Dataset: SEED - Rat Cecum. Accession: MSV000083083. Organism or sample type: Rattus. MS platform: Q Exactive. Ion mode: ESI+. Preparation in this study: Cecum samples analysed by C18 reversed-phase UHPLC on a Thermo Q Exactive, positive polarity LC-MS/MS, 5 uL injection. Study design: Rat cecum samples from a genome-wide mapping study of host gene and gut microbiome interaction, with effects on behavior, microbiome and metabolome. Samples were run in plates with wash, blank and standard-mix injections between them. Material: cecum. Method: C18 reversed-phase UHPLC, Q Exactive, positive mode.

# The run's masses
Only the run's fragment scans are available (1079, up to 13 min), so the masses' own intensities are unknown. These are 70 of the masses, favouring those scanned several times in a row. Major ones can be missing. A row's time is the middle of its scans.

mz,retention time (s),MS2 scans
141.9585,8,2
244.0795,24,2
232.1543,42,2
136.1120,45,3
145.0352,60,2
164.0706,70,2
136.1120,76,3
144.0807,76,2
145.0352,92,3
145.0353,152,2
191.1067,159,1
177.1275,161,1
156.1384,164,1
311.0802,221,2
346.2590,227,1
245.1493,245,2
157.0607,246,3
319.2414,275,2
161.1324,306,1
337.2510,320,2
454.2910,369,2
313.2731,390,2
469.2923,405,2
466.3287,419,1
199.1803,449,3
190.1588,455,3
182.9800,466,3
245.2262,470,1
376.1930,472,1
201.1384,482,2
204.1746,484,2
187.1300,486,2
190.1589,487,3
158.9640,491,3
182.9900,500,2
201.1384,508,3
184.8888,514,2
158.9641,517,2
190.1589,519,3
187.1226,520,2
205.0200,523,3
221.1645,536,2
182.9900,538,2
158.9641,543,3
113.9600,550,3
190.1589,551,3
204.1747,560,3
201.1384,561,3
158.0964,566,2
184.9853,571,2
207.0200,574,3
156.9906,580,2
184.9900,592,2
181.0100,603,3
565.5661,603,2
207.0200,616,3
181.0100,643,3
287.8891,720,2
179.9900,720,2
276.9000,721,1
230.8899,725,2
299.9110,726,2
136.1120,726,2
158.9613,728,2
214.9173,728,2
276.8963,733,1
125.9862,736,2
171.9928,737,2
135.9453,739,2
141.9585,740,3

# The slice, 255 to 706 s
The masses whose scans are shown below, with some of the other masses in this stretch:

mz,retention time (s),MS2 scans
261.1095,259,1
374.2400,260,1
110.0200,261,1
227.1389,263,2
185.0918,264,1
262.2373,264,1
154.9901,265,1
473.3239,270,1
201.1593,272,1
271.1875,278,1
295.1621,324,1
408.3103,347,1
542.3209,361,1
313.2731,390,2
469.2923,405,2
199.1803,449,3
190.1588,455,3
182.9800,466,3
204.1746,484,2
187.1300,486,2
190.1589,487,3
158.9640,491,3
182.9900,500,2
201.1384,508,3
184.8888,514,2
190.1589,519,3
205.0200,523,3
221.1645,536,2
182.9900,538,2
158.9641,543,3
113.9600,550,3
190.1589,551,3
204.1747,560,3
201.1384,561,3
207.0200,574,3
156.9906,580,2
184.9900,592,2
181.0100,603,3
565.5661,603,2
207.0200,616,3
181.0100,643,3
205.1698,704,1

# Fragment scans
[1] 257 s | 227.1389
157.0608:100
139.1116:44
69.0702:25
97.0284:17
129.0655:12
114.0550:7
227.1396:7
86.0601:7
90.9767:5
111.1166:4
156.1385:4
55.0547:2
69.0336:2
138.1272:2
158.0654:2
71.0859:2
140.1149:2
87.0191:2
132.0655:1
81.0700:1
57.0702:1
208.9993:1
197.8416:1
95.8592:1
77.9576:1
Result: Fragment formulas: 157.0608 C6H9N2O3+, 139.1116 C9H15O+, 69.0702 C5H9+. Likely pentobarbital, CCCC(C)C1(CC)C(=O)NC(=O)NC1=O (C11H18N2O3, [M+H]+). Class: Diazines.
Structure candidates for C11H18N2O3 [M+H]+, most likely first: pentobarbital, CCCC(C)C1(CC)C(=O)NC(=O)NC1=O 0.82; 5-ethyl-5-pentan-3-yl-1,3-diazinane-2,4,6-trione, CCC(CC)C1(CC)C(=O)NC(=O)NC1=O 0.04; Amobarbital, CCC1(CCC(C)C)C(=O)N=C(O)NC1=O 0.03; something else 0.11

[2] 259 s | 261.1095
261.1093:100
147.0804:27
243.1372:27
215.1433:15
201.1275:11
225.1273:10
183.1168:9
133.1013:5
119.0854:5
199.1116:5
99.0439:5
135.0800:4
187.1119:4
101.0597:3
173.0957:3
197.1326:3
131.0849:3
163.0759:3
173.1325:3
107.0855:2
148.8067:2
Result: Best ion formula, uncertain: C13H18NaO4+. This scan alone may not settle the call.

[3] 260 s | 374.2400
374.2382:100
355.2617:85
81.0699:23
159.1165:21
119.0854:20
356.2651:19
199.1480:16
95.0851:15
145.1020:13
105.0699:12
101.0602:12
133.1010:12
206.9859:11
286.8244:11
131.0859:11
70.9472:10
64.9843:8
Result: Low-mass fragments fit 159.1165 C12H15+, 119.0854 C9H11+, 105.0699 C8H9+, 95.0851 C7H11+, 81.0699 C6H9+.

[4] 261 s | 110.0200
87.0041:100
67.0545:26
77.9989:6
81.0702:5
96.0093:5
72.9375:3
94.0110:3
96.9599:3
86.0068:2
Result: Reads as inorganic or metal-containing ion. This scan alone may not settle the call.

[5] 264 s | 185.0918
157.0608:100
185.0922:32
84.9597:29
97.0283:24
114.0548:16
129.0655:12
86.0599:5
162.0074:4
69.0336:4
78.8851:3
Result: Fragments: 157.0608 C6H9N2O3+, 114.0548 C5H8NO2+, 97.0283 C5H5O2+. Likely formula C8H12N2O3 ([M+H]+, ion C8H13N2O3+).
Structure candidates for C8H12N2O3 [M+H]+, most likely first: barbital, CCC1(CC)C(=O)NC(=O)NC1=O 0.39; 1,5-diethyl-1,3-diazinane-2,4,6-trione, CCC1C(=O)NC(=O)N(CC)C1=O 0.04; 6-ethoxy-5,5-dimethylpyrimidine-2,4-dione, CCOC1=NC(=O)NC(=O)C1(C)C 0.03; something else 0.54

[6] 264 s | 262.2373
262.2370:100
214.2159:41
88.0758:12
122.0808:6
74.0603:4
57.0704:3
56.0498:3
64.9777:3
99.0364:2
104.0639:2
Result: Fragment formulas: 214.2159 C13H28NO+, 88.0758 C4H10NO+. Tentatively N,N-bis(2-hydroxyethyl)decan-1-amine oxide, CCCCCCCCCC[N+]([O-])(CCO)CCO or a related isomer (C14H31NO3, [M+H]+).

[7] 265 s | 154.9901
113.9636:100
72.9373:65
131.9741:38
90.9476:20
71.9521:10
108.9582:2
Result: Reads as inorganic or metal-containing ion.

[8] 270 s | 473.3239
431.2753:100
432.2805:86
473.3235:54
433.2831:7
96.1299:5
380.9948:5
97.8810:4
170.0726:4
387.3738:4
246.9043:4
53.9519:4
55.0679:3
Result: Tentatively CC(C)OC(=O)CCC(C)C1CCC2C3C(O)CC4CC(O)CCC4(C)C3CC(O)C12C or a related isomer (C27H46O5, [M+Na]+).
Structure candidates for C27H46O5 [M+Na]+, most likely first: CC(C)OC(=O)CCC(C)C1CCC2C3C(O)CC4CC(O)CCC4(C)C3CC(O)C12C 0.21; CC(C)OC(=O)CCC(C)C1CCC2C3C(O)C(O)C4CC(O)CCC4(C)C3CCC12C 0.20; CC(C)OC1CC2CC(O)CCC2(C)C2CC(O)C3(C)C(C(C)CCC(=O)O)CCC3C12 0.04; something else 0.55

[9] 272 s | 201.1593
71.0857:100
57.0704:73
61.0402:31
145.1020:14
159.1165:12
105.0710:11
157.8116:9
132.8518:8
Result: Assigned ions: 71.0857 C5H11+, 57.0704 C4H9+. Likely formula C10H20N2O2 ([M+H]+, ion C10H21N2O2+).

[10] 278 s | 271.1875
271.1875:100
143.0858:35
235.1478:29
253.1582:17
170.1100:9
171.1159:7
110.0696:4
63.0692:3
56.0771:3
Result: Reads as inorganic or metal-containing ion. This scan alone may not settle the call.

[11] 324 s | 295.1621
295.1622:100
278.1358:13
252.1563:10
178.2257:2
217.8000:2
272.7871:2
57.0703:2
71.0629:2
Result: Fragments: 278.1358 C13H21NNaO4+, 252.1563 C12H23NNaO3+, 57.0703 C4H9+. Composition C13H24N2NaO4+; not identified further.

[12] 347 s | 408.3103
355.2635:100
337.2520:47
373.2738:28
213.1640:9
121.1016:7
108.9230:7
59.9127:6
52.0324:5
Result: Assigned product ions: 373.2738 C24H37O3+, 355.2635 C24H35O2+, 337.2520 C24H33O+. Composition C24H42NO4+; not identified further. Class: Steroids and steroid derivatives.

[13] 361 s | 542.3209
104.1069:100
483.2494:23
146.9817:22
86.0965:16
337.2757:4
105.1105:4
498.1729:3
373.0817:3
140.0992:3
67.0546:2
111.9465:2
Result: Fragments: 483.2494 C23H41NaO7P+, 146.9817 C2H5NaO4P+, 104.1069 C5H14NO+. Likely formula C26H50NO7P ([M+Na]+, ion C26H50NNaO7P+). Class: Glycerophospholipids.

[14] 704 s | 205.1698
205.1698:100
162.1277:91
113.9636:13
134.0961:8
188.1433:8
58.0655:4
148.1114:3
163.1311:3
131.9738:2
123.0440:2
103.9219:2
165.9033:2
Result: Fragment formulas: 188.1433 C13H18N+, 162.1277 C11H16N+, 134.0961 C9H12N+. Likely formula C13H20N2 ([M+H]+, ion C13H21N2+).
Structure candidates for C13H20N2 [M+H]+, most likely first: 1-(3,5-dimethylphenyl)-1,4-diazepane, Cc1cc(C)cc(N2CCCNCC2)c1 0.09; 1-(2,6-dimethylphenyl)-1,4-diazepane, Cc1cccc(C)c1N1CCCNCC1 0.05; 1-(3,4-dimethylphenyl)-1,4-diazepane, Cc1ccc(N2CCCNCC2)cc1C 0.05; something else 0.81

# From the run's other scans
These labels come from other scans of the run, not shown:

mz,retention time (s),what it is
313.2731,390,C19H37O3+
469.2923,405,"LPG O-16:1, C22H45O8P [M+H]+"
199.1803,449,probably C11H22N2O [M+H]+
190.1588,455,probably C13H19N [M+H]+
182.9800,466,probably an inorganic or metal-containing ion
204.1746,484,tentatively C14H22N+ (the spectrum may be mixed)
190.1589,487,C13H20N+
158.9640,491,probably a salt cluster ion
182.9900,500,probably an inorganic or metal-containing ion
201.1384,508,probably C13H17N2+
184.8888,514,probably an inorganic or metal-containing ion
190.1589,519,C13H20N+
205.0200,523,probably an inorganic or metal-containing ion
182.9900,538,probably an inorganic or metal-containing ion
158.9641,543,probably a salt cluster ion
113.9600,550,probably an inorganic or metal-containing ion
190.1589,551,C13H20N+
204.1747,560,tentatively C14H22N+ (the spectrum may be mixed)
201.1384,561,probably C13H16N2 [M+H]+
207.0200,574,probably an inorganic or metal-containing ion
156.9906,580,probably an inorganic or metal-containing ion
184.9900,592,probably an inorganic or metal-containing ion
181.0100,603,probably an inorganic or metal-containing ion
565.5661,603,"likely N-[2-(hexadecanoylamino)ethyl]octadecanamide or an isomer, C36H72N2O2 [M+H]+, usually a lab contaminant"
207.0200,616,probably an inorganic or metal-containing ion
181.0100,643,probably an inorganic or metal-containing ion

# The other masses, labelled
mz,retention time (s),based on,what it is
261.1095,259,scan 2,tentatively C13H18NaO4+
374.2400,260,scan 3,no label
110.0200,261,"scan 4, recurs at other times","probably an inorganic or metal-containing ion (perhaps background, or a peak's tail)"
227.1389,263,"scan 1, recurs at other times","likely pentobarbital, C11H18N2O3 [M+H]+ (perhaps background, or a peak's tail)"
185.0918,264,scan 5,probably C8H12N2O3 [M+H]+
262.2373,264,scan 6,"tentatively N,N-bis(2-hydroxyethyl)decan-1-amine oxide or an isomer, C14H31NO3 [M+H]+, usually a lab contaminant"
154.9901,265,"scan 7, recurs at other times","probably an inorganic or metal-containing ion (perhaps background, or a peak's tail)"
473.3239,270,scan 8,"tentatively CC(C)OC(=O)CCC(C)C1CCC2C3C(O)CC4CC(O)CCC4(C)C3CC(O)C12C or an isomer, C27H46O5 [M+Na]+"
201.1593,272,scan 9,probably C10H20N2O2 [M+H]+
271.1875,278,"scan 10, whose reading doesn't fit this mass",no label
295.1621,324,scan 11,C13H24N2NaO4+
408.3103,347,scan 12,C24H42NO4+
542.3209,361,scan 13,probably C26H50NO7P [M+Na]+
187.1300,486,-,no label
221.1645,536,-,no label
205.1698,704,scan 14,probably C13H20N2 [M+H]+